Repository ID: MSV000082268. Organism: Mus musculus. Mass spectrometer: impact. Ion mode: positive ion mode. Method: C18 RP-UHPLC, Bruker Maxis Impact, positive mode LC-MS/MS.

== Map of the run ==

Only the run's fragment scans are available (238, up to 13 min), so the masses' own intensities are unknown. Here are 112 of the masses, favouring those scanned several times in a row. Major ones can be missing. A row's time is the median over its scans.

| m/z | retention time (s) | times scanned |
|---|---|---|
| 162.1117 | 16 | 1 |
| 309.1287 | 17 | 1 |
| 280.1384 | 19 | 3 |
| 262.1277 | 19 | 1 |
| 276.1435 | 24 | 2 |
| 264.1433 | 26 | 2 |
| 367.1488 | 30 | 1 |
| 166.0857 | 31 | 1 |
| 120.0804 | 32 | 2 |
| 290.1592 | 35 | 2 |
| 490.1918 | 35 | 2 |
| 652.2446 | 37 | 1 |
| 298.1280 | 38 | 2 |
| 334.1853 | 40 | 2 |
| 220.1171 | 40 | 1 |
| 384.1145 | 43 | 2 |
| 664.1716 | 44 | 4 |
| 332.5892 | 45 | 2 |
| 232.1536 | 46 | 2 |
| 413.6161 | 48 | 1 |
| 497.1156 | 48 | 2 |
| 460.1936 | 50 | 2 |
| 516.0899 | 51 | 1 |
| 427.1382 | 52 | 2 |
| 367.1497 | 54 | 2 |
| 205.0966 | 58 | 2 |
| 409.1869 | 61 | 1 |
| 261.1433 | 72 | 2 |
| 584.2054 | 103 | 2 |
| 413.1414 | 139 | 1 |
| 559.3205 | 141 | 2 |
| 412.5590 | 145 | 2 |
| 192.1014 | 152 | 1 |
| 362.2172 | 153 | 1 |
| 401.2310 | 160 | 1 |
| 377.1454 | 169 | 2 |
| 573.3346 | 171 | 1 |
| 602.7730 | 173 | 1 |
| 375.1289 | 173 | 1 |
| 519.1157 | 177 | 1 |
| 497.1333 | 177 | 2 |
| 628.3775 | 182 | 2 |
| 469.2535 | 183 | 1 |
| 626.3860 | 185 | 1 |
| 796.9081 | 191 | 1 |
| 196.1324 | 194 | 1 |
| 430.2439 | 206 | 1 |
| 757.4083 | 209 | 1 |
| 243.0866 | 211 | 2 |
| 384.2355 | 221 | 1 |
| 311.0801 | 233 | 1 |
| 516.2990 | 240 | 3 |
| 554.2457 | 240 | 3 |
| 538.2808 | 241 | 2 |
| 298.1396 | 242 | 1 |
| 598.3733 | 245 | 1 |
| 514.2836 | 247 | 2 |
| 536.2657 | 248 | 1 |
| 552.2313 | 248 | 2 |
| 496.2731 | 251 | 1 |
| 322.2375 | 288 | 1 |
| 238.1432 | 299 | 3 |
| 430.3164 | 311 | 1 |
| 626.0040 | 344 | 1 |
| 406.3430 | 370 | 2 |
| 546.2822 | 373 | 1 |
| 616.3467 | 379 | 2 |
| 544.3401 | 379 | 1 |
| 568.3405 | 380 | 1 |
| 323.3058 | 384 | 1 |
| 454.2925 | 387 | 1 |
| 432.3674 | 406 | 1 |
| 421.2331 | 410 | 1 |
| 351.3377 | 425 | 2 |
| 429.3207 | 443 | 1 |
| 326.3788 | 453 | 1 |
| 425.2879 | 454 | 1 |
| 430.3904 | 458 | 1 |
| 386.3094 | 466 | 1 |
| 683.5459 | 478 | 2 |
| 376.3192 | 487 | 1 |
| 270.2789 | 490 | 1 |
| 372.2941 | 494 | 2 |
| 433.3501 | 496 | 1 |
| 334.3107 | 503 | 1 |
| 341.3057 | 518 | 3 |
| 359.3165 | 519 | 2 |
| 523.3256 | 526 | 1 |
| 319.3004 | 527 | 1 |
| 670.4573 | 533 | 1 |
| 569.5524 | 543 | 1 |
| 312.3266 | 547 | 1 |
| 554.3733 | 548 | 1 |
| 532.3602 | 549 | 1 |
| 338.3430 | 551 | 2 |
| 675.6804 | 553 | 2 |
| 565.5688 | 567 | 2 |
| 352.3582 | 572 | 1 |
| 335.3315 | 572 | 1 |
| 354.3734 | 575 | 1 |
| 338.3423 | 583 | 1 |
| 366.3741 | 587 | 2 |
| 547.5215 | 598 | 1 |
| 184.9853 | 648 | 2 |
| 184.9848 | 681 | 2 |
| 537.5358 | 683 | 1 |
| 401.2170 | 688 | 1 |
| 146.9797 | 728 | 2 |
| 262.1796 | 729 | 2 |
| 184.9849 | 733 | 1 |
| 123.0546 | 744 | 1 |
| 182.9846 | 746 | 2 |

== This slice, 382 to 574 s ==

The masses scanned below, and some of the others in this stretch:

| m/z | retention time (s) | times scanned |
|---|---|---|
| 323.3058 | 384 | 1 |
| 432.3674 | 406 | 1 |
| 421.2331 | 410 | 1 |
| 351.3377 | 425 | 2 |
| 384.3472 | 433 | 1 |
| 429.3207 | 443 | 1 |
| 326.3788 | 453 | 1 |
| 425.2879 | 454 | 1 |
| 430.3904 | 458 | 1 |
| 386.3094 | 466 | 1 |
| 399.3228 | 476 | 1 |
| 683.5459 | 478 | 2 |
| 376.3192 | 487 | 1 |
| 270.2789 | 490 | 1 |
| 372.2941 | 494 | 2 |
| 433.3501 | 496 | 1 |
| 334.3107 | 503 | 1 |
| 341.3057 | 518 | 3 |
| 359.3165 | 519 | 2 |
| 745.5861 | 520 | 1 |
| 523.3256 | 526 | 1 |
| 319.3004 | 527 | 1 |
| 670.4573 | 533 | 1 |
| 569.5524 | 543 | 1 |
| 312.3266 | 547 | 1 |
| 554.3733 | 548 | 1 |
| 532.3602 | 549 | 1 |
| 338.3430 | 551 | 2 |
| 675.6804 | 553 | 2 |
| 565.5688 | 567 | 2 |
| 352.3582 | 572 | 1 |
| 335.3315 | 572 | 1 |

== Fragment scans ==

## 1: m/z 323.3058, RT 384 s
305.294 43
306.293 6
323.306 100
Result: Composition C20H39N2O+; not identified further. Estimated probability 0.99.
Peaks: m/z 305.294 C20H37N2+ (H2O lost) | m/z 323.306 precursor

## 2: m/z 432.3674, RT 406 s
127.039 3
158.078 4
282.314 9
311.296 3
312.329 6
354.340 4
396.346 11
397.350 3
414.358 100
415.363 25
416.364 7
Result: Likely formula C24H49NO5 ([M+H]+, ion C24H50NO5+). Estimated probability 0.94. Likely class: Organooxygen compounds.
Peaks: m/z 282.314 C19H40N+ | m/z 396.346 C24H46NO3+ (2 H2O lost) | m/z 414.358 C24H48NO4+ (H2O lost)

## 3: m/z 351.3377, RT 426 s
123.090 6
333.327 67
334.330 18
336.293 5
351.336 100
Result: Composition C22H43N2O+; not identified further. Estimated probability 0.93.
Peaks: m/z 333.327 C22H41N2+ (H2O lost) | m/z 351.336 precursor

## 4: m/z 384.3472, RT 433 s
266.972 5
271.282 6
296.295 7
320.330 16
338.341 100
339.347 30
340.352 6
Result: Likely formula C23H45NO3 ([M+H]+, ion C23H46NO3+). Estimated probability 0.96.
Chance of each structure for C23H45NO3 [M+H]+: 0.14 2-amino-8-oxotricosanoic acid, CCCCCCCCCCCCCCCC(=O)CCCCCC(N)C(=O)O | 0.06 23-amino-23-oxotricosanoic acid, NC(=O)CCCCCCCCCCCCCCCCCCCCCC(=O)O | 0.80 none of these
Peaks: m/z 296.295 C19H38NO+ (C4H8O2 lost) | m/z 320.330 C22H42N+ (CH2O2 + H2O lost) | m/z 338.341 C22H44NO+ (CH2O2 lost)

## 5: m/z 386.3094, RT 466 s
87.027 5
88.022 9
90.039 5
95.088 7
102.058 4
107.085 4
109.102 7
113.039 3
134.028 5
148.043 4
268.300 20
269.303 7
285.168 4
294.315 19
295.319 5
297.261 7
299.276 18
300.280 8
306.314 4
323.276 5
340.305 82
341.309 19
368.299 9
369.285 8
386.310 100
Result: Tentative composition C22H44NO2S+. Estimated probability 0.69.
Peaks: m/z 87.027 C4H7S+ | m/z 88.022 C3H6NS+ | m/z 107.085 C8H11+ | m/z 134.028 C4H8NO2S+ | m/z 148.043 C5H10NO2S+ | m/z 268.300 C18H38N+ | m/z 294.315 C20H40N+ (C2H4O2S lost) | m/z 297.261 C19H37S+ (C3H7NO2 lost) | m/z 299.276 C19H39S+ (C3H5NO2 lost) | m/z 306.314 C21H40N+ (CH4O2S lost) | m/z 323.276 C21H39S+ (CH5NO2 lost) | m/z 340.305 C21H42NS+ (CH2O2 lost) | m/z 368.299 C22H42NOS+ (H2O lost) | m/z 386.310 precursor

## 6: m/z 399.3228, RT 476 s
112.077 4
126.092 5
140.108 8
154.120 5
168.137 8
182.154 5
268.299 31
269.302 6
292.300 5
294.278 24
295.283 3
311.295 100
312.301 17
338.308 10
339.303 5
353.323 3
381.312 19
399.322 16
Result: Tentative composition C27H43O2+. This spectrum alone may not be enough to confirm it. Estimated probability 0.57.
Peaks: m/z 311.295 C20H39O2+ (C7H4 lost) | m/z 339.303 C25H39+ (C2H4O2 lost) | m/z 381.312 C27H41O+ (H2O lost) | m/z 399.322 precursor

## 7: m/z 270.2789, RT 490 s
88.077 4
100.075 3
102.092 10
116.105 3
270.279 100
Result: Likely formula C17H35NO ([M+H]+, ion C17H36NO+). Estimated probability 0.91.
Chance of each structure for C17H35NO [M+H]+: 0.12 Capsi-amide, CC(=O)NCCCCCCCCCCCCC(C)C | 0.07 Heptadecanamide, CCCCCCCCCCCCCCCCC(N)=O | 0.05 N-Methyl hexadecanamide, CCCCCCCCCCCCCCCC(=O)NC | 0.76 none of these
Peaks: m/z 88.077 C4H10NO+ | m/z 100.075 C5H10NO+ | m/z 102.092 C5H12NO+ | m/z 270.279 precursor

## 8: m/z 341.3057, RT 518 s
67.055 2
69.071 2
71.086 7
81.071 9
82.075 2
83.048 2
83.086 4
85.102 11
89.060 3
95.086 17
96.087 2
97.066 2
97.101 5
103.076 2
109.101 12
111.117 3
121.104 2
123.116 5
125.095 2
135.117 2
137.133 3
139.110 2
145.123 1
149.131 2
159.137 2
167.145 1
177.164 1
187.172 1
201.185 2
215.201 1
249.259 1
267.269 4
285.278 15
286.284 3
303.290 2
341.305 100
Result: Composition C21H41O3+; not identified further. Estimated probability 1.00. Likely class: Glycerolipids.
Peaks: m/z 67.055 C5H7+ | m/z 69.071 C5H9+ | m/z 71.086 C5H11+ | m/z 81.071 C6H9+ | m/z 83.048 C5H7O+ | m/z 83.086 C6H11+ | m/z 85.102 C6H13+ | m/z 95.086 C7H11+ | m/z 97.066 C6H9O+ | m/z 97.101 C7H13+ | m/z 109.101 C8H13+ | m/z 111.117 C8H15+ | m/z 123.116 C9H15+ | m/z 125.095 C8H13O+ | m/z 135.117 C10H15+ | m/z 137.133 C10H17+ | m/z 139.110 C9H15O+ | m/z 145.123 C8H17O2+ | m/z 159.137 C9H19O2+ | m/z 177.164 C13H21+ | m/z 201.185 C12H25O2+ | m/z 215.201 C13H27O2+ | m/z 249.259 C18H33+ (C3H8O3 lost) | m/z 267.269 C18H35O+ (C3H6O2 lost) | m/z 285.278 C18H37O2+ (C3H4O lost) | m/z 303.290 C18H39O3+ (C3H2 lost) | m/z 341.305 precursor

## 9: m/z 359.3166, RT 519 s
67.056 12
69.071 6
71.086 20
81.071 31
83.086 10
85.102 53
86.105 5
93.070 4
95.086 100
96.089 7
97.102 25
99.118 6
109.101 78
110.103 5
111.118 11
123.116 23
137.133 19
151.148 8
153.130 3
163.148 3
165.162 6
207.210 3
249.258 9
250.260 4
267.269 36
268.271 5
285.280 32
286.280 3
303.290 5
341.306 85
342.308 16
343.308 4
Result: Lipid MG 18:0 (C21H42O4, [M+H]+), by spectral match. Compound class: monoacylglycerol.
Peaks: m/z 69.071 C5H9+ | m/z 71.086 C5H11+ | m/z 81.071 C6H9+ | m/z 83.086 C6H11+ | m/z 85.102 C6H13+ | m/z 95.086 C7H11+ | m/z 97.102 C7H13+ | m/z 99.118 C7H15+ | m/z 109.101 C8H13+ | m/z 123.116 C9H15+ | m/z 137.133 C10H17+ | m/z 151.148 C11H19+ | m/z 165.162 C12H21+ | m/z 249.258 C18H33+ | m/z 267.269 C18H35O+ (C3H8O3 lost) | m/z 285.280 C18H37O2+ (C3H6O2 lost) | m/z 341.306 C21H41O3+ (H2O lost)

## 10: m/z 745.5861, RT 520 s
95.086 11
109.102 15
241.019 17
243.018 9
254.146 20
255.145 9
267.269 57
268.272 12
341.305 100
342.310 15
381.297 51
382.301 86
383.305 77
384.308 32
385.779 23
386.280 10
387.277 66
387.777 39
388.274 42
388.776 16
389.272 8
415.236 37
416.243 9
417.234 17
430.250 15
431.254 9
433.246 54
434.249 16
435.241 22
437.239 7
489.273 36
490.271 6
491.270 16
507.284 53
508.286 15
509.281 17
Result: Fragments with one fitting formula: 109.102 C8H13+, 95.086 C7H11+.

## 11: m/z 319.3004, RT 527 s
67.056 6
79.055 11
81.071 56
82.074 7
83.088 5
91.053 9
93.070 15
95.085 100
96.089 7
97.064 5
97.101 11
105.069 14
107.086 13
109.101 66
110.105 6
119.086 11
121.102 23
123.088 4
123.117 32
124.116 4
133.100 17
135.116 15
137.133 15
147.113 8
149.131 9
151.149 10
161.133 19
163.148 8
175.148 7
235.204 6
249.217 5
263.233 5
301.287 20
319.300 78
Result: Composition C22H39O+; not identified further. Estimated probability 1.00. Likely class: Fatty Acyls.
Peaks: m/z 79.055 C6H7+ | m/z 81.071 C6H9+ | m/z 91.053 C7H7+ | m/z 93.070 C7H9+ | m/z 95.085 C7H11+ | m/z 97.064 C6H9O+ | m/z 97.101 C7H13+ | m/z 105.069 C8H9+ | m/z 107.086 C8H11+ | m/z 109.101 C8H13+ | m/z 119.086 C9H11+ | m/z 123.117 C9H15+ | m/z 133.100 C10H13+ | m/z 135.116 C10H15+ | m/z 137.133 C10H17+ | m/z 149.131 C11H17+ | m/z 161.133 C12H17+ | m/z 163.148 C12H19+ | m/z 175.148 C13H19+ | m/z 235.204 C16H27O+ (C6H12 lost) | m/z 301.287 C22H37+ (H2O lost) | m/z 319.300 precursor

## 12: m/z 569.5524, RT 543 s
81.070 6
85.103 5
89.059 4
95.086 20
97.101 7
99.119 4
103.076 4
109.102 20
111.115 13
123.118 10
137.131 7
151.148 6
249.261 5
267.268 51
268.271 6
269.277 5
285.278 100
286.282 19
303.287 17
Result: Composition C36H73O4+; not identified further. Estimated probability 1.00.
Peaks: m/z 81.070 C6H9+ | m/z 95.086 C7H11+ | m/z 97.101 C7H13+ | m/z 103.076 C5H11O2+ | m/z 109.102 C8H13+ | m/z 123.118 C9H15+ | m/z 151.148 C11H19+ | m/z 267.268 C18H35O+ | m/z 285.278 C18H37O2+ | m/z 303.287 C18H39O3+

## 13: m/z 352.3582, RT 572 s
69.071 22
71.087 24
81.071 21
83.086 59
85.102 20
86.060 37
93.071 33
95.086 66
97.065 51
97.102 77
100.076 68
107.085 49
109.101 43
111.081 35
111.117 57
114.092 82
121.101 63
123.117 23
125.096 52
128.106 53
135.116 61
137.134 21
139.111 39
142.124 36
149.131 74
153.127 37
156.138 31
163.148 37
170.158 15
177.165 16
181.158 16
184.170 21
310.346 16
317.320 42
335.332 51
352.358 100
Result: A weak lead: FA 23:1 amide, C23H45NO, [M+H]+. Estimated probability 0.63.
Peaks: m/z 81.071 C6H9+ | m/z 83.086 C6H11+ | m/z 86.060 C4H8NO+ | m/z 95.086 C7H11+ | m/z 97.065 C6H9O+ | m/z 97.102 C7H13+ | m/z 100.076 C5H10NO+ | m/z 107.085 C8H11+ | m/z 109.101 C8H13+ | m/z 111.081 C7H11O+ | m/z 111.117 C8H15+ | m/z 114.092 C6H12NO+ | m/z 121.101 C9H13+ | m/z 123.117 C9H15+ | m/z 125.096 C8H13O+ | m/z 128.106 C7H14NO+ | m/z 135.116 C10H15+ | m/z 139.111 C9H15O+ | m/z 149.131 C11H17+ | m/z 153.127 C10H17O+ | m/z 156.138 C9H18NO+ | m/z 163.148 C12H19+ | m/z 181.158 C12H21O+ | m/z 184.170 C11H22NO+ | m/z 310.346 C21H44N+ (C2H2O lost) | m/z 317.320 C23H41+ (H2O + NH3 lost) | m/z 335.332 C23H43O+ (NH3 lost) | m/z 352.358 precursor

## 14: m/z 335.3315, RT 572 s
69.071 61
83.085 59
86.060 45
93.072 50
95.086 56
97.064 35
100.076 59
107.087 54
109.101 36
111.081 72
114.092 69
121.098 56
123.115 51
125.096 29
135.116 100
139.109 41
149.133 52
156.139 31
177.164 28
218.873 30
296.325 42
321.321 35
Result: Appears at about the same time as scan 13, and together they fit one molecule, C23H45NO, as [M+H]+ there and [M+H-NH3]+ here. So this ion is probably C23H43O+.

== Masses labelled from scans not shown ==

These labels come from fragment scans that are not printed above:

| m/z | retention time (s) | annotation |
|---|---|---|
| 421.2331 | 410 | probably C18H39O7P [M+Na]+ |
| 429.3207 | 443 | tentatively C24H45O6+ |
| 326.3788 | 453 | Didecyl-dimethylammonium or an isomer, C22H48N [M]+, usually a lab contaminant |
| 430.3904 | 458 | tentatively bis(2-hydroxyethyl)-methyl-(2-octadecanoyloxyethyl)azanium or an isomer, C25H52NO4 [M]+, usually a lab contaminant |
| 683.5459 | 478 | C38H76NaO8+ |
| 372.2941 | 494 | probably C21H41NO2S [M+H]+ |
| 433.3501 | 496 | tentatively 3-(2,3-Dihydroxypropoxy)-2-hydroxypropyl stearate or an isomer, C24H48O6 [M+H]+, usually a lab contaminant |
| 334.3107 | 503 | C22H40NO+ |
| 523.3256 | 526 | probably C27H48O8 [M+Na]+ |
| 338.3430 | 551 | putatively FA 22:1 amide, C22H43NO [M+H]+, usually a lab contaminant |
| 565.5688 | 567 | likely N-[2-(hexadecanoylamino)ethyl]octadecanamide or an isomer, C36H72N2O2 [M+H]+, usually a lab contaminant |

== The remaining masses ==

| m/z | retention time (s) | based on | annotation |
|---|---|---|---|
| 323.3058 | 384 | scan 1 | C20H39N2O+ |
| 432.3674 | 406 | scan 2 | probably C24H49NO5 [M+H]+ |
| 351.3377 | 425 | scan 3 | C22H43N2O+ |
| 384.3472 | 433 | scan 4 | probably C23H45NO3 [M+H]+ |
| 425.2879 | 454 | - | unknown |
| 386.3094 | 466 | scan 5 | tentatively C22H44NO2S+ |
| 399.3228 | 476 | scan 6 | tentatively C27H43O2+ |
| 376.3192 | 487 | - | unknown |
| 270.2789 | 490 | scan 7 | probably C17H35NO [M+H]+ |
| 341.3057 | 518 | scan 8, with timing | probably [M+H-H2O]+ of the molecule that gives 359.3165 (putatively MG 18:0) |
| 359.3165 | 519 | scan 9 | putatively MG 18:0, C21H42O4 [M+H]+ |
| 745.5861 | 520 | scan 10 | unknown |
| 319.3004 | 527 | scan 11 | C22H39O+ |
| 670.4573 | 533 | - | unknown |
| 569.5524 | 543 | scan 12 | C36H73O4+ |
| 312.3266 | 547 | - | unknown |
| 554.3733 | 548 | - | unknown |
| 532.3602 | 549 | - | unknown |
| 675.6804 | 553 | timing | probably [2M+H]+ of the molecule that gives 338.3430 (putatively FA 22:1 amide), usually a lab contaminant |
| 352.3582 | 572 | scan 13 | tentatively FA 23:1 amide, C23H45NO [M+H]+, usually a lab contaminant |
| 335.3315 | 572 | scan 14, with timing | probably [M+H-NH3]+ of the molecule that gives 352.3582 (tentatively FA 23:1 amide), usually a lab contaminant |

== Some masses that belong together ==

- At 519 s, 2 masses probably come from one molecule, putatively MG 18:0 (C21H42O4): 359.3165 [M+H]+ and 341.3057 [M+H-H2O]+.
- At 551 s, 2 masses probably come from one molecule, putatively FA 22:1 amide (C22H43NO), usually a lab contaminant: 338.3430 [M+H]+ and 675.6804 [2M+H]+.
- At 572 s, 2 masses probably come from one molecule, tentatively FA 23:1 amide (C23H45NO), usually a lab contaminant: 352.3582 [M+H]+ and 335.3315 [M+H-NH3]+.